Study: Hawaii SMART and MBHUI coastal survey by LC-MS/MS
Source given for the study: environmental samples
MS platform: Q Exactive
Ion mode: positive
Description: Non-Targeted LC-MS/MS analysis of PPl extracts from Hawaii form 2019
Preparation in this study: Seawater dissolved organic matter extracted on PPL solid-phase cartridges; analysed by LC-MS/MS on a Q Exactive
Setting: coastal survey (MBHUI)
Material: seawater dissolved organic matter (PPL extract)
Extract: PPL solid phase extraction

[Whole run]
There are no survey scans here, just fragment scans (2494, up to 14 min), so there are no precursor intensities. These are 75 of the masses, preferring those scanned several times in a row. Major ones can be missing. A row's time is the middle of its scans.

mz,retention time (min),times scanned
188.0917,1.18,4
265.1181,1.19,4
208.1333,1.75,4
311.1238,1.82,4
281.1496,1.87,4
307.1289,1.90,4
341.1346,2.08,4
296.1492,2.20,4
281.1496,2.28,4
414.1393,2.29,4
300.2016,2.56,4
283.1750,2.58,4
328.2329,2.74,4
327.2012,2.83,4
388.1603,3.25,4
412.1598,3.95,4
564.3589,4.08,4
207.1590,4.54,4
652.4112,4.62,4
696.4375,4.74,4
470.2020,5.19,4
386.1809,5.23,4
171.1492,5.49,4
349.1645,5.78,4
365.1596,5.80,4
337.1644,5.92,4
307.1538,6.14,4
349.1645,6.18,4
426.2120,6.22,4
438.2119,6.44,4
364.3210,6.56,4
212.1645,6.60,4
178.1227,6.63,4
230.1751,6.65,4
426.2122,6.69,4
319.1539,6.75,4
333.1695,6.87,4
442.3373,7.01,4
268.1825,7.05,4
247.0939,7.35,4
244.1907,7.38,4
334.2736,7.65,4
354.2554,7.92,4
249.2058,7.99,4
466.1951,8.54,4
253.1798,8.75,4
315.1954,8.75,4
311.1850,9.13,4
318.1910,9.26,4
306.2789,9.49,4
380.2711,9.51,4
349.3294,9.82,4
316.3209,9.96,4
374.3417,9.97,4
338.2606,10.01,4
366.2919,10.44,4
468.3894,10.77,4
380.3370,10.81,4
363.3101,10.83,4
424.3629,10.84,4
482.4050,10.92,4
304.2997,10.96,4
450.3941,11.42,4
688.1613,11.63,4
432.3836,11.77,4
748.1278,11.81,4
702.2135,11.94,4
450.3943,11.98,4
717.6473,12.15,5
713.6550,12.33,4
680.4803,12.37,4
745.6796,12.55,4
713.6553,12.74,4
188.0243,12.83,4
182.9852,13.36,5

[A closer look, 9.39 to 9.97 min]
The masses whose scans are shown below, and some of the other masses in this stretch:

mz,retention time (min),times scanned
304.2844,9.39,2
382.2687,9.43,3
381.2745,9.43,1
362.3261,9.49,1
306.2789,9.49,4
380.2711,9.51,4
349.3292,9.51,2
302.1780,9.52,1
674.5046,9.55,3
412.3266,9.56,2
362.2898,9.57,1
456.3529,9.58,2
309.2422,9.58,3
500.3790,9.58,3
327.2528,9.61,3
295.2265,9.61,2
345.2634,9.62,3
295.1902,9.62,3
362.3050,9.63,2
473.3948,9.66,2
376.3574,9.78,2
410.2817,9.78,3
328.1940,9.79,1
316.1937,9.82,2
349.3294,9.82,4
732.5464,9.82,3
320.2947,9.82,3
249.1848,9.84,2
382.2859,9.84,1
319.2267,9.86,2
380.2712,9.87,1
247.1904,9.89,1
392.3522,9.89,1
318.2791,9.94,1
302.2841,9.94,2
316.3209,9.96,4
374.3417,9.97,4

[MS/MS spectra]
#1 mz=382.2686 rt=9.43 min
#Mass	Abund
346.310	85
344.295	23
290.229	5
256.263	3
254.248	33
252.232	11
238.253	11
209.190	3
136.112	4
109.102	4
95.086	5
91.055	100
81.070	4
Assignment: Low-mass fragments fit 95.086 C7H11+, 91.055 C7H7+. Formula: undetermined. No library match.

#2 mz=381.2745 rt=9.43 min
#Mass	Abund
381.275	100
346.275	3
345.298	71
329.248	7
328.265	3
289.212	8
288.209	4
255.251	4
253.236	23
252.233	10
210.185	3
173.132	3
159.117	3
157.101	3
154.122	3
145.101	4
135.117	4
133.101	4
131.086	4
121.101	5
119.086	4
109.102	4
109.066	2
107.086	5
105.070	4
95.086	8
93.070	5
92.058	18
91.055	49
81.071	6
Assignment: Losses from the precursor: HCl to 345.298, C5H7NO3 to 252.233. Low-mass fragments fit 145.101 C11H13+, 135.117 C10H15+, 133.101 C10H13+, 131.086 C10H11+, 121.101 C9H13+, 119.086 C9H11+, 109.102 C8H13+, 107.086 C8H11+, 95.086 C7H11+, 93.070 C7H9+, 91.055 C7H7+. Formula: undetermined. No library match.

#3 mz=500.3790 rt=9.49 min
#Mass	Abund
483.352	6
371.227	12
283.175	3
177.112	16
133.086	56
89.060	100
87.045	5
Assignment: Ion C24H54NO9+, likely [M+NH4]+ of C24H50O9; structure open. Likely class: Organooxygen compounds.
Ranked candidates for C24H50O9 [M+NH4]+:
CCCCCCCCOCCOCCOCCOCCOCCOCCOCCOCCO 0.47
CCCCC(CC)COCCOCCOCCOCCOCCOCCOCCOCCO 0.05
not listed 0.48
Annotated peaks:
87.045: C4H7O2+
89.060: C4H9O2+
133.086: C6H13O3+
177.112: C8H17O4+

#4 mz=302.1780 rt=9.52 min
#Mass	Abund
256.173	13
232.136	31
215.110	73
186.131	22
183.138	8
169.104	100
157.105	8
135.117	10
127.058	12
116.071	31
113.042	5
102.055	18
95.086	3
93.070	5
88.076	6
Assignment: Ion C15H28NO3S+, likely [M+H]+ of C15H27NO3S; structure open.
Annotated peaks:
88.076: C4H10NO+
93.070: C7H9+
102.055: C4H8NO2+
113.042: C6H9S+
116.071: C5H10NO2+
127.058: C7H11S+
135.117: C10H15+
157.105: C9H17S+
169.104: C10H17S+
183.138: C11H19O2+
186.131: C10H20NS+
215.110: C11H19O2S+
232.136: C11H22NO2S+

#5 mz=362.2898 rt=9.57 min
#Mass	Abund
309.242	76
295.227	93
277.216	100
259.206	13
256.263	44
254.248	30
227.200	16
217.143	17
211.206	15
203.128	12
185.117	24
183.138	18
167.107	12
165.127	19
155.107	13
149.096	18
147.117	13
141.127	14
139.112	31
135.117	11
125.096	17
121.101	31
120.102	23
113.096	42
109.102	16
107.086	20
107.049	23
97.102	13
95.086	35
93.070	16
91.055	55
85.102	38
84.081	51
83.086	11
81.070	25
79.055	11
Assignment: Ion formula C19H40NO5+; adduct and structure open.
Annotated peaks:
79.055: C6H7+
81.070: C6H9+
83.086: C6H11+
85.102: C6H13+
91.055: C7H7+
93.070: C7H9+
95.086: C7H11+
97.102: C7H13+
107.049: C7H7O+
107.086: C8H11+
109.102: C8H13+
113.096: C7H13O+
121.101: C9H13+
125.096: C8H13O+
135.117: C10H15+
139.112: C9H15O+
141.127: C9H17O+
147.117: C11H15+
149.096: C10H13O+
155.107: C9H15O2+
165.127: C11H17O+
167.107: C10H15O2+
183.138: C11H19O2+
185.117: C10H17O3+
203.128: C10H19O4+
211.206: C14H27O+
217.143: C11H21O4+
227.200: C14H27O2+
254.248: C16H32NO+
256.263: C16H34NO+
259.206: C18H27O+
277.216: C18H29O2+

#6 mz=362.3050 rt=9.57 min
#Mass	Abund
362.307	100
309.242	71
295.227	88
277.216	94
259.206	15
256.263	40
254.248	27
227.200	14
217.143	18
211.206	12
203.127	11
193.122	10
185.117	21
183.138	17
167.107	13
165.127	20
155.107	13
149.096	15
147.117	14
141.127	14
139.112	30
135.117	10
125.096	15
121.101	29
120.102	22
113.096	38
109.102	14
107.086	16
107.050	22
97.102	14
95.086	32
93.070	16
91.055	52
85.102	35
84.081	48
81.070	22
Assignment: Best ion formula, uncertain: C23H40NO2+.
Annotated peaks:
81.070: C6H9+
84.081: C5H10N+
85.102: C6H13+
91.055: C7H7+
93.070: C7H9+
95.086: C7H11+
97.102: C7H13+
107.050: C7H7O+
107.086: C8H11+
109.102: C8H13+
113.096: C7H13O+
120.102: C5H14NO2+
121.101: C9H13+
125.096: C8H13O+
135.117: C10H15+
139.112: C9H15O+
141.127: C9H17O+
147.117: C11H15+
149.096: C10H13O+
155.107: C9H15O2+
165.127: C11H17O+
167.107: C10H15O2+
183.138: C11H19O2+
193.122: C12H17O2+
211.206: C14H27O+
227.200: C14H27O2+
254.248: C16H32NO+
256.263: C16H34NO+
259.206: C18H27O+
362.307: precursor

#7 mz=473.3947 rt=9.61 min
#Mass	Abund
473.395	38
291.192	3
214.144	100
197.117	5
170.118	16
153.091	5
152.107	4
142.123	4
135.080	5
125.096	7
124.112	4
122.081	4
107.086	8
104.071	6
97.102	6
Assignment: Low-mass fragments fit 135.080 C9H11O+, 125.096 C8H13O+, 107.086 C8H11+, 104.071 C4H10NO2+, 97.102 C7H13+. Formula: undetermined. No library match.

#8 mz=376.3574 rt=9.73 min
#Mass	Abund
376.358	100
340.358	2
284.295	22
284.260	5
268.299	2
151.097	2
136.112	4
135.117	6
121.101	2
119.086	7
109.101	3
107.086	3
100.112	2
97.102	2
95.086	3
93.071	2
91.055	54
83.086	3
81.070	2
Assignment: Ion C25H46NO+, likely [M]+ of C25H46NO; structure open.
Annotated peaks:
81.070: C6H9+
83.086: C6H11+
91.055: C7H7+
93.071: C7H9+
95.086: C7H11+
100.112: C6H14N+
107.086: C8H11+
109.101: C8H13+
119.086: C9H11+
121.101: C9H13+
135.117: C10H15+
136.112: C9H14N+
284.295: C18H38NO+
376.358: precursor

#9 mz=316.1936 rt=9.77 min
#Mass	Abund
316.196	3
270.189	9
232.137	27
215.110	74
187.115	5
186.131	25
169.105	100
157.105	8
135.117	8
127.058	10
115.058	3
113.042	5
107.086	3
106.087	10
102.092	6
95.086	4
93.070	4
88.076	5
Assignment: Ion C16H30NO3S+, likely [M+H]+ of C16H29NO3S; structure open.
Annotated peaks:
88.076: C4H10NO+
102.092: C5H12NO+
106.087: C4H12NO2+
113.042: C6H9S+
127.058: C7H11S+
135.117: C10H15+
157.105: C9H17S+
169.105: C10H17S+
186.131: C10H20NS+
187.115: C10H19OS+
215.110: C11H19O2S+
232.137: C11H22NO2S+
270.189: C15H28NOS+
316.196: precursor

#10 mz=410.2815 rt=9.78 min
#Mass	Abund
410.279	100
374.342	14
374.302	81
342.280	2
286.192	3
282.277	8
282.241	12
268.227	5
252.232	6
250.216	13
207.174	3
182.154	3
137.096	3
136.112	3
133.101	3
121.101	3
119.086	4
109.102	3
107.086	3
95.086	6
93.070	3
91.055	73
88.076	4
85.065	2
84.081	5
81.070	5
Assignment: Low-mass fragments fit 95.086 C7H11+, 91.055 C7H7+, 84.081 C5H10N+, 81.070 C6H9+. Formula: undetermined. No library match.

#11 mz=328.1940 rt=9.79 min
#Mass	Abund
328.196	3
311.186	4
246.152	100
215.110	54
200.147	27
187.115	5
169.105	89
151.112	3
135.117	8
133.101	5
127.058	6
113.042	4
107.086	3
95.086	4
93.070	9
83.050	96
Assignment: Ion formula C17H30NO3S+; adduct and structure open.
Annotated peaks:
83.050: C5H7O+
93.070: C7H9+
113.042: C6H9S+
127.058: C7H11S+
133.101: C10H13+
135.117: C10H15+
169.105: C10H17S+
187.115: C10H19OS+
200.147: C11H22NS+
215.110: C11H19O2S+
246.152: C12H24NO2S+
328.196: precursor

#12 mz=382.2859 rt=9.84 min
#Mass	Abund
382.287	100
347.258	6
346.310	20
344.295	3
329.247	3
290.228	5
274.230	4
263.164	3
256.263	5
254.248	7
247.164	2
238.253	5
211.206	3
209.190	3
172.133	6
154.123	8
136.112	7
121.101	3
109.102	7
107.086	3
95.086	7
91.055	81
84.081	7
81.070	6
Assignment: Losses from the precursor: HCl to 346.310. Low-mass fragments fit 136.112 C9H14N+, 109.102 C8H13+, 95.086 C7H11+, 91.055 C7H7+, 84.081 C5H10N+, 81.070 C6H9+. Candidate ion formulas, none certain: C24H36N3O+, score 0.09. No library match.

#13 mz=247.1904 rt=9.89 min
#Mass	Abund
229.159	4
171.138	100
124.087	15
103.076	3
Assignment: Ion C13H27O4+, likely [M+H]+ of C13H26O4; structure open.
Annotated peaks:
171.138: C10H19O2+

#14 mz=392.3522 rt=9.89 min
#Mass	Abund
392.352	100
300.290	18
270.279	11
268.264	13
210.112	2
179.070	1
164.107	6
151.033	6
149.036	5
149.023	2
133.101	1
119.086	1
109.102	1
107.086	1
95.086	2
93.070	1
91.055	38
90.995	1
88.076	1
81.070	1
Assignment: Ion C25H46NO2+, likely [M+H]+ of C25H45NO2; structure open.
Annotated peaks:
91.055: C7H7+
95.086: C7H11+
164.107: C10H14NO+
268.264: C17H34NO+
270.279: C17H36NO+
300.290: C18H38NO2+
392.352: precursor

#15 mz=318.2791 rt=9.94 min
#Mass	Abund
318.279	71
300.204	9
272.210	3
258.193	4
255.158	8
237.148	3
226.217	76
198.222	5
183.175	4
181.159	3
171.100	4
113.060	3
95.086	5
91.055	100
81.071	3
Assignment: Ion C21H36NO+, likely [M]+ of C21H36NO; structure open. Likely class: Benzene and substituted derivatives.
Ranked candidates for C21H36NO [M]+:
CCCCCCC(=O)CCCCC[N+](C)(C)Cc1ccccc1 (in silico) 0.18
not listed 0.82
Annotated peaks:
91.055: C7H7+
95.086: C7H11+
198.222: C13H28N+
226.217: C14H28NO+
318.279: precursor

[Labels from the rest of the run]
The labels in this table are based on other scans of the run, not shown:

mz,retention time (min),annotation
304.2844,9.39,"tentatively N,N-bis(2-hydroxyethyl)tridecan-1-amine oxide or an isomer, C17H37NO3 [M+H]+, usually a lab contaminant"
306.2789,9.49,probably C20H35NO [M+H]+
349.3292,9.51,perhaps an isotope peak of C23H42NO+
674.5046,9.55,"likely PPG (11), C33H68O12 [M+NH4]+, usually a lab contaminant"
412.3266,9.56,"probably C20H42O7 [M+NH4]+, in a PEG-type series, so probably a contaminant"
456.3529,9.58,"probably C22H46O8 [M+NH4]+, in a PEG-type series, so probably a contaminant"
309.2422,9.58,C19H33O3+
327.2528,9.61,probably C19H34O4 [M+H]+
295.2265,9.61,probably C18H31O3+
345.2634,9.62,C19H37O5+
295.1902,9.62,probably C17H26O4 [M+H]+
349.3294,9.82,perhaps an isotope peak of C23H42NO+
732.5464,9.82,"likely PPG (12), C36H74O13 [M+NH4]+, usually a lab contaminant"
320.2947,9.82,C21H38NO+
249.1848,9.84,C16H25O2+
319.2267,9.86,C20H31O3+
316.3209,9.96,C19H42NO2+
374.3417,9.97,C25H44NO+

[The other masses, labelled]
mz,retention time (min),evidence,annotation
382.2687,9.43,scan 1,unknown
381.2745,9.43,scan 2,unknown
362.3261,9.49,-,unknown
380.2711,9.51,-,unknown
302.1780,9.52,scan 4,probably C15H27NO3S [M+H]+
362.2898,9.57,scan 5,C19H40NO5+
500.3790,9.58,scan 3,"probably C24H50O9 [M+NH4]+, in a PEG-type series, so probably a contaminant"
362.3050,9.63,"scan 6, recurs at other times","tentatively C23H40NO2+ (perhaps background, or a peak's tail)"
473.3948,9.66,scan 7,unknown
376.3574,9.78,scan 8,probably C25H46NO [M]+
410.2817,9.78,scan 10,unknown
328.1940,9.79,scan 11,C17H30NO3S+
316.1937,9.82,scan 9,probably C16H29NO3S [M+H]+
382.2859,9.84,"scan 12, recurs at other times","unknown (perhaps background, or a peak's tail)"
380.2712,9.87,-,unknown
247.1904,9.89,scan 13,probably C13H26O4 [M+H]+
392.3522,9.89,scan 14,probably C25H45NO2 [M+H]+
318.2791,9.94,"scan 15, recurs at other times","probably C21H36NO [M]+ (perhaps background, or a peak's tail)"
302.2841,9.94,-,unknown